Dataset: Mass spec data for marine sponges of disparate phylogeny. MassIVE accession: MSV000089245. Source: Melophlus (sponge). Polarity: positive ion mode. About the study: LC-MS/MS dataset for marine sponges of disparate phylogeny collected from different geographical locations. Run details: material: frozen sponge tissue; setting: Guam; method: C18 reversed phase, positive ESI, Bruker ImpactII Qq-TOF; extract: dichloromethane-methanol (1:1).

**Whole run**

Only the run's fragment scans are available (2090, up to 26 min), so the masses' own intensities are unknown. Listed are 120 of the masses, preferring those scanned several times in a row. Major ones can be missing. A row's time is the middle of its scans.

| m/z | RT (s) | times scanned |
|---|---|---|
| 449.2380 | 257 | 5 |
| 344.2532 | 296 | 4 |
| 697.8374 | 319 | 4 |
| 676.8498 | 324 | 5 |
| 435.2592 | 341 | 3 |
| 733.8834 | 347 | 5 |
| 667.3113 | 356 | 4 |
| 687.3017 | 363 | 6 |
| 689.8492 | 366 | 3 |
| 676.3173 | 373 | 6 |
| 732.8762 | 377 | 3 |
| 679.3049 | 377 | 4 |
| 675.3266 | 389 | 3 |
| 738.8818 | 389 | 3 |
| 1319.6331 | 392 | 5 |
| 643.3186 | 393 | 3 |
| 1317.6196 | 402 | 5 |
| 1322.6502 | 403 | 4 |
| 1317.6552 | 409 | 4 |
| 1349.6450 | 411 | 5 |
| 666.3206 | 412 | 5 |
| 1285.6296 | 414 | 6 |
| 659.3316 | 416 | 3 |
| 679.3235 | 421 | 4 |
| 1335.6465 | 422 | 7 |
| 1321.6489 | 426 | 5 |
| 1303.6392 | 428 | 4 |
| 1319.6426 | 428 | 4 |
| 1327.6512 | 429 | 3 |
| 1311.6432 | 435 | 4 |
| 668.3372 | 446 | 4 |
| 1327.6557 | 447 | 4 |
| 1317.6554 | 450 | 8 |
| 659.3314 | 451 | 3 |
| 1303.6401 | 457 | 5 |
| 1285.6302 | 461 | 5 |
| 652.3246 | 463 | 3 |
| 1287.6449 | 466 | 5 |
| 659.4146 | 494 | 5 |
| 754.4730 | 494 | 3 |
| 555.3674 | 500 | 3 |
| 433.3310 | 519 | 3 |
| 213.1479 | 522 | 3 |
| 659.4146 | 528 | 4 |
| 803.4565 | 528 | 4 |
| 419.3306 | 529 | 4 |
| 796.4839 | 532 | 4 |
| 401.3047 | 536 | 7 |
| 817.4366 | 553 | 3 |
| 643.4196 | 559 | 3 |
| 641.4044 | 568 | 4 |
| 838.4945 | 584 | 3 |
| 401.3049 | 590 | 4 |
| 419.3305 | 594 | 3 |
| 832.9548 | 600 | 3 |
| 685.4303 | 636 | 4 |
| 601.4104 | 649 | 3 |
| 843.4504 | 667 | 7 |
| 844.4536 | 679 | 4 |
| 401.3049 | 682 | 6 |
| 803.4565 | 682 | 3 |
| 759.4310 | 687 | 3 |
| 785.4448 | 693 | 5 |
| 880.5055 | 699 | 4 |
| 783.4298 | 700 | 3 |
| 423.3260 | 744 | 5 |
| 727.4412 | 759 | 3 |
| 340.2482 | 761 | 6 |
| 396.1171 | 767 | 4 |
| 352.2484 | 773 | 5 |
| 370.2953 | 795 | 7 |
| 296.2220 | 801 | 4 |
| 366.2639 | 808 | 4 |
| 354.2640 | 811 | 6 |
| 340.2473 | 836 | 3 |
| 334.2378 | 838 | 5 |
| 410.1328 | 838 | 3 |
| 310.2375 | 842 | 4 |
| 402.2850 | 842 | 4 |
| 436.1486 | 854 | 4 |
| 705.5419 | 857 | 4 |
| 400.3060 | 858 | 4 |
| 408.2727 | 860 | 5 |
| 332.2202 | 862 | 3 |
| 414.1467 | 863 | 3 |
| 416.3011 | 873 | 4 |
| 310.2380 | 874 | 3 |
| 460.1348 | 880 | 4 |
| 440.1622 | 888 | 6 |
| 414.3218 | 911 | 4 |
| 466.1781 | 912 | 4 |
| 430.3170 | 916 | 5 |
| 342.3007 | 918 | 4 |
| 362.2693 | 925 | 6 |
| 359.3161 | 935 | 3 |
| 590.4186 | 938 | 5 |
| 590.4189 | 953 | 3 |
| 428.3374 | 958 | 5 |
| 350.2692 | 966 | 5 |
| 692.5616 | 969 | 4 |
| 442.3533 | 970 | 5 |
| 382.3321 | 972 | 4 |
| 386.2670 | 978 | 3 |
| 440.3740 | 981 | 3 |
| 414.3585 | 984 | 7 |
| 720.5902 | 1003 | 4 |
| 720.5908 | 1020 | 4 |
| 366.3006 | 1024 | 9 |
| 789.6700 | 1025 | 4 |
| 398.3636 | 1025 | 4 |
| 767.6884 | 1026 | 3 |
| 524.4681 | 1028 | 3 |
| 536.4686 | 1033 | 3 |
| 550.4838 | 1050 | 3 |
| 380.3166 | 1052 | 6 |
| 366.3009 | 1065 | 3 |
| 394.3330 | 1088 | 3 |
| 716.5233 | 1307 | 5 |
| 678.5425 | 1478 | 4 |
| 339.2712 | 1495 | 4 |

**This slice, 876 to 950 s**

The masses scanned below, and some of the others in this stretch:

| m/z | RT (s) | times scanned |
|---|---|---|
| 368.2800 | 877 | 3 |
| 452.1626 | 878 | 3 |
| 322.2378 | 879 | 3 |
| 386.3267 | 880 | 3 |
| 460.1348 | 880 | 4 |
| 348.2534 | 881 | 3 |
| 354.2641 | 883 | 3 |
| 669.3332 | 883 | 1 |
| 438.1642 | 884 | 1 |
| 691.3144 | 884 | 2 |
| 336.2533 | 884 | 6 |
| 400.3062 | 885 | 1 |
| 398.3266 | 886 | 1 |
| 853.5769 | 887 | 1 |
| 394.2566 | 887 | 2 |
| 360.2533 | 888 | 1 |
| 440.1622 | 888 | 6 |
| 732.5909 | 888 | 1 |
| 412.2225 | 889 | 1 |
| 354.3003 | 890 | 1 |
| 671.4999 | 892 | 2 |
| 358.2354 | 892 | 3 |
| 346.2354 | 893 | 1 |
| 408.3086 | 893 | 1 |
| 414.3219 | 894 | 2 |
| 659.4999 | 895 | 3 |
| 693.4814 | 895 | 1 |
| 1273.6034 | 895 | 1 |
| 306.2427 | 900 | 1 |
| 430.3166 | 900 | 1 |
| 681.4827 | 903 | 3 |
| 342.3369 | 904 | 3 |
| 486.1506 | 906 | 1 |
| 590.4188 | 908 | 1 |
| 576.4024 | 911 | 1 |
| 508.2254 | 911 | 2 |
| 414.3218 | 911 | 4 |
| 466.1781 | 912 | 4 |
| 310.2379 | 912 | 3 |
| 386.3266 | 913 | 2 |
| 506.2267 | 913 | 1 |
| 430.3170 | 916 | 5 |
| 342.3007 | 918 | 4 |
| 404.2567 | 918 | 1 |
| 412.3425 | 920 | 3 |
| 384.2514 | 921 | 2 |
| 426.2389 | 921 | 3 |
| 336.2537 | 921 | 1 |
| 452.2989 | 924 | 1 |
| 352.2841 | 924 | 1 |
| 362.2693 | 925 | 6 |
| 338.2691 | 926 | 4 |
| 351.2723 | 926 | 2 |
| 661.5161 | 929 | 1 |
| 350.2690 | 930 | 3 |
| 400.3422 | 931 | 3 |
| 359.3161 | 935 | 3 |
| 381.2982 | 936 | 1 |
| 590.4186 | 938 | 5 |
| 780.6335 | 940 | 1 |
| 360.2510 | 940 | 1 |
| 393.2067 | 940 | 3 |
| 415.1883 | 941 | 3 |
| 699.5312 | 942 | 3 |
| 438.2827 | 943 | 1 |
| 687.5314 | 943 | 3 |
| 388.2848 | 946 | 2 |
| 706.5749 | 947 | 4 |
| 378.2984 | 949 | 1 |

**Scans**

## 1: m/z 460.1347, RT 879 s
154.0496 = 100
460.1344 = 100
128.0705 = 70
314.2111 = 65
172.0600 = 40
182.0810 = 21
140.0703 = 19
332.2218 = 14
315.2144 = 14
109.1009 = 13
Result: No confident match or formula.

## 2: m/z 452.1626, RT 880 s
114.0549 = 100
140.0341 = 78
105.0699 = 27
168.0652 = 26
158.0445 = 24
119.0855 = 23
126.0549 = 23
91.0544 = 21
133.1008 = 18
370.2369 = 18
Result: Small ions: 140.0341 C6H6NO3+, 119.0855 C9H11+, 114.0549 C5H8NO2+, 105.0699 C8H9+, 91.0544 C7H7+. Commonly read as 91.0544 (benzyl or tropylium), though other structures fit. Ranked ion formulas (unconfirmed): C24H26N3O4S+, score 0.18; C25H27NO5P+, score 0.10.

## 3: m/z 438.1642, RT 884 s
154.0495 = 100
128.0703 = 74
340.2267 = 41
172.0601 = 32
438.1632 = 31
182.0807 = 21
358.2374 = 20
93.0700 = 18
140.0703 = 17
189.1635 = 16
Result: Small ions: 93.0700 C7H9+.

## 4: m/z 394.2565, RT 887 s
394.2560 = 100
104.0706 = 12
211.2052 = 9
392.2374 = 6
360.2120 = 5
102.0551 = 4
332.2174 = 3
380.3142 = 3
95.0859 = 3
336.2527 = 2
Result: Small ions: 104.0706 C4H10NO2+, 102.0551 C4H8NO2+, 95.0859 C7H11+.

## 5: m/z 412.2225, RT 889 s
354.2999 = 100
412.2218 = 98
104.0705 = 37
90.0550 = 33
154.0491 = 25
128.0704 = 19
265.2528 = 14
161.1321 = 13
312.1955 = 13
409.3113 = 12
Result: Small ions: 104.0705 C4H10NO2+, 90.0550 C3H8NO2+.

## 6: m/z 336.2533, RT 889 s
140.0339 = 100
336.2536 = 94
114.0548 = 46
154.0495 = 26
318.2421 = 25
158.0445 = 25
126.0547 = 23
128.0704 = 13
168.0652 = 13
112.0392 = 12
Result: Likely formula C20H33NO3 ([M+H]+, ion C20H34NO3+). Confidence 0.85.
Assigned peaks:
- 336.2536: precursor
- 318.2421: C20H32NO2+
- 168.0652: C8H10NO3+
- 154.0495: C7H8NO3+
- 140.0339: C6H6NO3+
- 128.0704: C6H10NO2+
- 114.0548: C5H8NO2+
- 112.0392: C5H6NO2+

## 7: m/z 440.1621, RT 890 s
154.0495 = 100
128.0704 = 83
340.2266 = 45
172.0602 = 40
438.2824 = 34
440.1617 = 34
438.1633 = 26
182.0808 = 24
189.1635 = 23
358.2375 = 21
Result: Not annotated.

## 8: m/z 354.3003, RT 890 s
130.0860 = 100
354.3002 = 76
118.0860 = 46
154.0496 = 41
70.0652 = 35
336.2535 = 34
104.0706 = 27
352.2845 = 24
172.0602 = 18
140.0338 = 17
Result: Small ions: 118.0860 C5H12NO2+, 104.0706 C4H10NO2+, 70.0652 C4H8N+. Commonly read as 70.0652 (proline immonium), though other structures fit.

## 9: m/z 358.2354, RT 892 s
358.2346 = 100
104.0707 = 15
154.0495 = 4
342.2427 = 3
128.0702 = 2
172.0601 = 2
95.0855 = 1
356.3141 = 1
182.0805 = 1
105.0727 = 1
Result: Likely formula C20H33NO3 ([M+Na]+, ion C20H33NNaO3+). This ion alone may not settle the call. Confidence 0.78.
Assigned peaks:
- 358.2346: precursor
- 182.0805: C9H12NO3+
- 154.0495: C7H8NO3+
- 128.0702: C6H10NO2+
- 104.0707: C4H10NO2+
- 95.0855: C7H11+

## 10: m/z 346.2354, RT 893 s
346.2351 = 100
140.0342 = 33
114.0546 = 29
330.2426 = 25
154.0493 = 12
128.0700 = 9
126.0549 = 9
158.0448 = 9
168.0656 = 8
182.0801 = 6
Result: Ranked ion formulas (unconfirmed): C21H32NO3+, score 0.48.

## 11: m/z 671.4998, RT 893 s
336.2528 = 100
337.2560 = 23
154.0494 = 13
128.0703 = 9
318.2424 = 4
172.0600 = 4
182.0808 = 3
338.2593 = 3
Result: Comes out with scan 9, and together they fit one molecule, C20H33NO3, as [M+Na]+ there and [2M+H]+ here. That would make the ion C40H67N2O6+.
Assigned peaks:
- 336.2528: C20H34NO3+
- 318.2424: C20H32NO2+
- 172.0600: C7H10NO4+
- 154.0494: C7H8NO3+
- 128.0703: C6H10NO2+

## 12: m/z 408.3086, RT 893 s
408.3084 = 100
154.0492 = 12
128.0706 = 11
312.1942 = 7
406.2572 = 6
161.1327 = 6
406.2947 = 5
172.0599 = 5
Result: Tentative composition C24H42NO4+. Confidence 0.58.
Assigned peaks:
- 408.3084: precursor
- 172.0599: C7H10NO4+
- 161.1327: C12H17+
- 154.0492: C7H8NO3+
- 128.0706: C6H10NO2+

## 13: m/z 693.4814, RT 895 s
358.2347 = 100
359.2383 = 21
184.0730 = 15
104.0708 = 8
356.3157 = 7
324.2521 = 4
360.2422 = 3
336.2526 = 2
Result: Comes out with scan 9, and the two masses fit one molecule, C20H33NO3, as [M+Na]+ there and [2M+Na]+ here. The ion is then C40H66N2NaO6+.
Assigned peaks:
- 356.3157: C21H42NO3+
- 104.0708: C4H10NO2+

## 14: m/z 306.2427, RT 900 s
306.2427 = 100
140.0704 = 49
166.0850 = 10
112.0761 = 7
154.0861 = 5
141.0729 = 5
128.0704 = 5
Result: Tentative composition C19H32NO2+. Confidence 0.83.
Assigned peaks:
- 306.2427: precursor
- 166.0850: C9H12NO2+
- 154.0861: C8H12NO2+
- 140.0704: C7H10NO2+
- 128.0704: C6H10NO2+
- 112.0761: C6H10NO+

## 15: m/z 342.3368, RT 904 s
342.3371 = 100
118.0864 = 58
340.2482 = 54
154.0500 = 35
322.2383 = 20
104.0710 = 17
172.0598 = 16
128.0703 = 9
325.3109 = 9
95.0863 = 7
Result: Likely formula C21H43NO2 ([M+H]+, ion C21H44NO2+).

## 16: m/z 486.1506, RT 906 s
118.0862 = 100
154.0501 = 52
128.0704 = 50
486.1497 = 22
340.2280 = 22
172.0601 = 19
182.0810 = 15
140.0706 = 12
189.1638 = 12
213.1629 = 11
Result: Small ions: 118.0862 C5H12NO2+.

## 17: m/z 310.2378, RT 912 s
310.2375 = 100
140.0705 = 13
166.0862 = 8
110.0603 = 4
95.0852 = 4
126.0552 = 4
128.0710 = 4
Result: Tentatively CCCCCCCCCCCC(=O)c1c(O)c(C)n(C)c1O or a related isomer (C18H31NO3, [M+H]+). Confidence 0.65.
Assigned peaks:
- 310.2375: precursor
- 166.0862: C9H12NO2+
- 140.0705: C7H10NO2+
- 128.0710: C6H10NO2+
- 110.0603: C6H8NO+
- 95.0852: C7H11+
Structure candidates for C18H31NO3 [M+H]+, most likely first:
- CCCCCCCCCCCC(=O)c1c(O)c(C)n(C)c1O 43%
- 2-dodecanimidoyl-3,4-dihydroxycyclohex-2-en-1-one, CCCCCCCCCCCC(=N)C1=C(O)C(O)CCC1=O 3%
- something else 54%

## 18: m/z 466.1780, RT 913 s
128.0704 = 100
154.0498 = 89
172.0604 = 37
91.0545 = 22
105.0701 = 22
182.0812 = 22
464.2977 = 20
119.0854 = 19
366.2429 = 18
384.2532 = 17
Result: Small ions: 119.0854 C9H11+, 105.0701 C8H9+, 91.0545 C7H7+. Commonly read as 91.0545 (benzyl or tropylium), though other structures fit.

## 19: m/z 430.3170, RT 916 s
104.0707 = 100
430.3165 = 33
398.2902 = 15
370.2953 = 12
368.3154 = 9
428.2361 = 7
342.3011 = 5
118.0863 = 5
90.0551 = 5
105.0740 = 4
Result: Tentative composition C23H44NO6+. Confidence 0.75.
Assigned peaks:
- 430.3165: precursor
- 398.2902: C22H40NO5+
- 370.2953: C21H40NO4+
- 368.3154: C22H42NO3+
- 342.3011: C20H40NO3+
- 118.0863: C5H12NO2+
- 104.0707: C4H10NO2+
- 90.0551: C3H8NO2+

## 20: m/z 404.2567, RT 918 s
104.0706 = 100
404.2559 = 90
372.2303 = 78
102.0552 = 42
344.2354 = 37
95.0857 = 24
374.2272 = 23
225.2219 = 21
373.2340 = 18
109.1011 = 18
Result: Mass differences fit CH4O to 372.2303, C2H4O2 to 344.2354. Small ions: 109.1011 C8H13+, 104.0706 C4H10NO2+, 102.0552 C4H8NO2+, 95.0857 C7H11+.

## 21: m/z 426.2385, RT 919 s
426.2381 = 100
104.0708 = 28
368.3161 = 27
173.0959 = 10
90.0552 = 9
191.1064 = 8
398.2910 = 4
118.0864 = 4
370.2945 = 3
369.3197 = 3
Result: Small ions: 118.0864 C5H12NO2+, 104.0708 C4H10NO2+, 90.0552 C3H8NO2+.

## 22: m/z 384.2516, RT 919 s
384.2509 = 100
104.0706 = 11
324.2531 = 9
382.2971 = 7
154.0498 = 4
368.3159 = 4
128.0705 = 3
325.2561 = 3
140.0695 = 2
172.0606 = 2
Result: Likely formula C22H35NO3 ([M+Na]+, ion C22H35NNaO3+). This ion alone may not settle the call. Confidence 0.76.
Assigned peaks:
- 384.2509: precursor
- 154.0498: C7H8NO3+
- 128.0705: C6H10NO2+
- 104.0706: C4H10NO2+

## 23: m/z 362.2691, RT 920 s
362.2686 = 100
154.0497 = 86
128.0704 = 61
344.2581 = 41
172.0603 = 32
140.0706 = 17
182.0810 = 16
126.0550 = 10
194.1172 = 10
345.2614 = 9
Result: Comes out with scan 22, and together they fit one molecule, C22H35NO3, as [M+Na]+ there and [M+H]+ here. The ion is then C22H36NO3+.
Assigned peaks:
- 362.2686: precursor
- 344.2581: C22H34NO2+
- 194.1172: C11H16NO2+
- 182.0810: C9H12NO3+
- 154.0497: C7H8NO3+
- 140.0706: C7H10NO2+
- 128.0704: C6H10NO2+

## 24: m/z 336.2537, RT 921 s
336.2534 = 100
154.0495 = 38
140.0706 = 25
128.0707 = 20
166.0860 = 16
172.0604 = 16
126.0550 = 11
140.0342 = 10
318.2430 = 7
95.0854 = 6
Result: Likely formula C20H33NO3 ([M+H]+, ion C20H34NO3+). Confidence 0.80.
Assigned peaks:
- 336.2534: precursor
- 318.2430: C20H32NO2+
- 166.0860: C9H12NO2+
- 154.0495: C7H8NO3+
- 140.0706: C7H10NO2+
- 140.0342: C6H6NO3+
- 128.0707: C6H10NO2+
- 95.0854: C7H11+

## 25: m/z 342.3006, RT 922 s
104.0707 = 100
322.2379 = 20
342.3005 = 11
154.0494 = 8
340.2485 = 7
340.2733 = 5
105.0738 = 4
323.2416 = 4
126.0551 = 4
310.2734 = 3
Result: Likely formula C20H39NO3 ([M+H]+, ion C20H40NO3+). Confidence 0.97. Likely class: Carboxylic acids and derivatives.
Assigned peaks:
- 342.3005: precursor
- 104.0707: C4H10NO2+

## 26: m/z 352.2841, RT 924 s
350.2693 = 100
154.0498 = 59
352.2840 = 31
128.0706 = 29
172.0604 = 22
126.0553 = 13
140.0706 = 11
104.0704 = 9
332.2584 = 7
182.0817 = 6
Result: Likely formula C21H37NO3 ([M+H]+, ion C21H38NO3+).

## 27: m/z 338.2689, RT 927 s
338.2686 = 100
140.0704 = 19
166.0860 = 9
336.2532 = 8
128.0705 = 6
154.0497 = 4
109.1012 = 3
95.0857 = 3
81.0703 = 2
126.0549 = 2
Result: Ion formula C20H36NO3+; adduct and structure open. Confidence 1.00.
Assigned peaks:
- 338.2686: precursor
- 166.0860: C9H12NO2+
- 154.0497: C7H8NO3+
- 140.0704: C7H10NO2+
- 128.0705: C6H10NO2+
- 109.1012: C8H13+
- 95.0857: C7H11+
- 81.0703: C6H9+

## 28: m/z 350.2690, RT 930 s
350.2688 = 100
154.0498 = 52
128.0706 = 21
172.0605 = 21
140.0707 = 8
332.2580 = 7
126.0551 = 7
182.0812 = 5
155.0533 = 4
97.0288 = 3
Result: Likely formula C21H35NO3 ([M+H]+, ion C21H36NO3+). Confidence 0.77.
Assigned peaks:
- 350.2688: precursor
- 332.2580: C21H34NO2+
- 182.0812: C9H12NO3+
- 154.0498: C7H8NO3+
- 140.0707: C7H10NO2+
- 128.0706: C6H10NO2+
- 97.0288: C5H5O2+

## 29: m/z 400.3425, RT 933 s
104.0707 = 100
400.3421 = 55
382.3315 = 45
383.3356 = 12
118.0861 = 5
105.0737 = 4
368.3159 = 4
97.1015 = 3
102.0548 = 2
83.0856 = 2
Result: Ion formula C23H46NO4+; adduct and structure open. Confidence 1.00.
Assigned peaks:
- 400.3421: precursor
- 382.3315: C23H44NO3+
- 118.0861: C5H12NO2+
- 104.0707: C4H10NO2+

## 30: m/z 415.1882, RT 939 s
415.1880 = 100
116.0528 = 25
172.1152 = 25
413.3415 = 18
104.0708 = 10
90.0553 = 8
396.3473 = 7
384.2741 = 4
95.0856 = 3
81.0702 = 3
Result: Likely formula C18H36N2OS3 ([M+Na]+, ion C18H36N2NaOS3+). This ion alone may not settle the call. Confidence 0.80.
Assigned peaks:
- 415.1880: precursor
- 172.1152: C9H18NS+
- 116.0528: C5H10NS+
- 95.0856: C7H11+
- 81.0702: C6H9+

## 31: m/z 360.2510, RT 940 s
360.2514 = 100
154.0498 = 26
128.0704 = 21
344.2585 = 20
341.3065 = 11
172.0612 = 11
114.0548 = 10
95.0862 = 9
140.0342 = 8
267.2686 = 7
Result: Tentatively CCCCCCCCCCCCCC(=O)c1c(O)c(C)n(C)c1O or a related isomer (C20H35NO3, [M+Na]+). This ion alone may not settle the call. Confidence 0.53.
Assigned peaks:
- 360.2514: precursor
- 267.2686: C18H35O+
- 154.0498: C7H8NO3+
- 140.0342: C6H6NO3+
- 128.0704: C6H10NO2+
- 114.0548: C5H8NO2+
- 95.0862: C7H11+

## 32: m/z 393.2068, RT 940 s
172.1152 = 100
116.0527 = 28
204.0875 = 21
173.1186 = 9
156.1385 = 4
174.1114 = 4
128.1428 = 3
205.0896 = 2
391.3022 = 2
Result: Appears at about the same time as scan 30, and the two masses fit one molecule, C18H36N2OS3, as [M+Na]+ there and [M+H]+ here. So this ion is probably C18H37N2OS3+.
Assigned peaks:
- 204.0875: C9H18NS2+
- 172.1152: C9H18NS+
- 156.1385: C9H18NO+
- 116.0527: C5H10NS+
Structure candidates for C18H36N2OS3 [M+H]+, most likely first:
- CCCCN(CCCC)C(=O)SSC(=S)N(CCCC)CCCC (in silico) 19%
- something else 81%

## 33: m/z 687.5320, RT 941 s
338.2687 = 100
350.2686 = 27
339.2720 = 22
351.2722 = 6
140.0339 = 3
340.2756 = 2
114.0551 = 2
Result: Tentative composition C39H76O7P+. This ion alone may not settle the call. Some main peaks are unassigned, so the spectrum may be mixed.

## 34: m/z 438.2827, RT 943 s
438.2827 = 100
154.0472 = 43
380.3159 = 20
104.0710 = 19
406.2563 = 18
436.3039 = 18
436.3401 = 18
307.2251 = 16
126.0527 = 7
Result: Mass differences fit CH4O to 406.2563. Small ions: 104.0710 C4H10NO2+.

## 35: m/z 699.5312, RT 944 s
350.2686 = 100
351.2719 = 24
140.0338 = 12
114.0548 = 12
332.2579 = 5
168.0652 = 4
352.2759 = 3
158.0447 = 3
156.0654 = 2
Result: Tentative composition C42H71N2O6+. Confidence 0.51.
Assigned peaks:
- 350.2686: C21H36NO3+
- 332.2579: C21H34NO2+
- 140.0338: C6H6NO3+
- 114.0548: C5H8NO2+

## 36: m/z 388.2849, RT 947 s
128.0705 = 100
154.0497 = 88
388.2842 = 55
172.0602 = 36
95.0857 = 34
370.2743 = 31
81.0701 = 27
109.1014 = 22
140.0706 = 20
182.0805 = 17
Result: Likely formula C24H37NO3 ([M+H]+, ion C24H38NO3+). Confidence 0.88.
Assigned peaks:
- 388.2842: precursor
- 370.2743: C24H36NO2+
- 182.0805: C9H12NO3+
- 154.0497: C7H8NO3+
- 140.0706: C7H10NO2+
- 128.0705: C6H10NO2+
- 109.1014: C8H13+
- 95.0857: C7H11+
- 81.0701: C6H9+

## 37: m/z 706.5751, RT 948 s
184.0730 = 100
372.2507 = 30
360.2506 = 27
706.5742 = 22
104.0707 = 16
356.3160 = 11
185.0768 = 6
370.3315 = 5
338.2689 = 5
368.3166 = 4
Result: [M+H]+ of PC O-31:0, C39H80NO7P (rule-based lipid annotation).
Assigned peaks:
- 706.5742: precursor
- 370.3315: C22H44NO3+
- 360.2506: C22H34NO3+
- 356.3160: C21H42NO3+
- 338.2689: C20H36NO3+
- 184.0730: C5H15NO4P+
- 104.0707: C4H10NO2+

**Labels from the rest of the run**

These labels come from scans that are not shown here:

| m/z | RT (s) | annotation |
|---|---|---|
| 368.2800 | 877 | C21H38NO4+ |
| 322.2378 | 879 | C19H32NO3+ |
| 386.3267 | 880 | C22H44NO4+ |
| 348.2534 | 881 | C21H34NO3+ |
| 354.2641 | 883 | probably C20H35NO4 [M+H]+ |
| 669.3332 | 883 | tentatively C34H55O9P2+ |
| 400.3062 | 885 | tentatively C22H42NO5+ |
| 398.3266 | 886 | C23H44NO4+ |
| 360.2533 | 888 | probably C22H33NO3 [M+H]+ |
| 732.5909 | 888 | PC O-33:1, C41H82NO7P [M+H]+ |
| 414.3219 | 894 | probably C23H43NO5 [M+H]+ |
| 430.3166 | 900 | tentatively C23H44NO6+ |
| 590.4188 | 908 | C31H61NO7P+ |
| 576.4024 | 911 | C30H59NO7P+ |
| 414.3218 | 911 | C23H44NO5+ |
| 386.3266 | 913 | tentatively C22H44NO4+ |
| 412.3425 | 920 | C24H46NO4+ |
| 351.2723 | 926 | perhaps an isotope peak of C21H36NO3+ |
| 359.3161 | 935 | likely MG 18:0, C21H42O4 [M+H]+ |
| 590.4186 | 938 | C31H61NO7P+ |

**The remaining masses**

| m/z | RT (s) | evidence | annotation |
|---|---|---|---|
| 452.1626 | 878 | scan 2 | unlabelled |
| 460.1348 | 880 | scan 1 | unlabelled |
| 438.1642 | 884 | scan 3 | unlabelled |
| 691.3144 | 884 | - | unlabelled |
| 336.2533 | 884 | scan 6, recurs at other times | probably C20H33NO3 [M+H]+ (perhaps background, or a peak's tail) |
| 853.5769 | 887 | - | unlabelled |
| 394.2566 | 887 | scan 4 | unlabelled |
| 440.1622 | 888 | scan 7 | unlabelled |
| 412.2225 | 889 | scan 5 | unlabelled |
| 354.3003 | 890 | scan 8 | unlabelled |
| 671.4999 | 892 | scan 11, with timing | probably [2M+H]+ of the molecule that gives 358.2354 (C20H33NO3) |
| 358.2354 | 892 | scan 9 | probably C20H33NO3 [M+Na]+ |
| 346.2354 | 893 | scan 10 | unlabelled |
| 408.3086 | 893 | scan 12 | tentatively C24H42NO4+ |
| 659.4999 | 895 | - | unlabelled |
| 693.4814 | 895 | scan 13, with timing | probably [2M+Na]+ of the molecule that gives 358.2354 (C20H33NO3) |
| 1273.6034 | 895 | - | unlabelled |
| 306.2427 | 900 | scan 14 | tentatively C19H32NO2+ |
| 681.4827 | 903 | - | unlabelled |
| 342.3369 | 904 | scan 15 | probably C21H43NO2 [M+H]+ |
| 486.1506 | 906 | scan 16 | unlabelled |
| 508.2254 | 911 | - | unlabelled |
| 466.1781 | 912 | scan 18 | unlabelled |
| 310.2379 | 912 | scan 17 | tentatively CCCCCCCCCCCC(=O)c1c(O)c(C)n(C)c1O or an isomer, C18H31NO3 [M+H]+ |
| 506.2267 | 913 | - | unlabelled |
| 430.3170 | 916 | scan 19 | tentatively C23H44NO6+ |
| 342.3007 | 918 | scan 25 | probably C20H39NO3 [M+H]+ |
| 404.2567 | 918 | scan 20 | unlabelled |
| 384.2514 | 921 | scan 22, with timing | probably [M+Na]+ of the molecule that gives 362.2693 (C22H35NO3) |
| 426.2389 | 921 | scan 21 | unlabelled |
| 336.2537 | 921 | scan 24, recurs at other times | probably C20H33NO3 [M+H]+ (perhaps background, or a peak's tail) |
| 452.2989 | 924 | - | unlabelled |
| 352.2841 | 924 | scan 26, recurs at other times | probably C21H37NO3 [M+H]+ (perhaps background, or a peak's tail) |
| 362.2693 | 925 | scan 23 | probably C22H35NO3 [M+H]+ |
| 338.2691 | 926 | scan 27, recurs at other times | C20H36NO3+ (perhaps background, or a peak's tail) |
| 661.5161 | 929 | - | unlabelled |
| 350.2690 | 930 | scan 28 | probably C21H35NO3 [M+H]+ |
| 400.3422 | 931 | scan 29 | C23H46NO4+ |
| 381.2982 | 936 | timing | probably [M+Na]+ of the molecule that gives 359.3161 (likely MG 18:0) |
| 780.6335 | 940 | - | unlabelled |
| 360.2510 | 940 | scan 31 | tentatively CCCCCCCCCCCCCC(=O)c1c(O)c(C)n(C)c1O or an isomer, C20H35NO3 [M+Na]+ |
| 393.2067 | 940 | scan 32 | probably C18H36N2OS3 [M+H]+ |
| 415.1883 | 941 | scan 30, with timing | probably [M+Na]+ of the molecule that gives 393.2067 (C18H36N2OS3) |
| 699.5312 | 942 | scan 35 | tentatively C42H71N2O6+ |
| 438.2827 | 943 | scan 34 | unlabelled |
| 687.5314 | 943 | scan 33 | tentatively C39H76O7P+ (the spectrum may be mixed) |
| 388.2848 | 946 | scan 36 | probably C24H37NO3 [M+H]+ |
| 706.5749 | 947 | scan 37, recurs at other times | PC O-31:0, C39H80NO7P [M+H]+ (perhaps background, or a peak's tail) |
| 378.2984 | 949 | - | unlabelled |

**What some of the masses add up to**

- At 892 s, 3 masses probably come from one molecule, C20H33NO3: 358.2354 [M+Na]+, 671.4999 [2M+H]+ and 693.4814 [2M+Na]+.
- At 925 s, 2 masses probably come from one molecule, C22H35NO3: 362.2693 [M+H]+ and 384.2514 [M+Na]+.
- At 935 s, 2 masses probably come from one molecule, likely MG 18:0 (C21H42O4): 359.3161 [M+H]+ and 381.2982 [M+Na]+.
- At 940 s, 2 masses probably come from one molecule, C18H36N2OS3: 393.2067 [M+H]+ and 415.1883 [M+Na]+.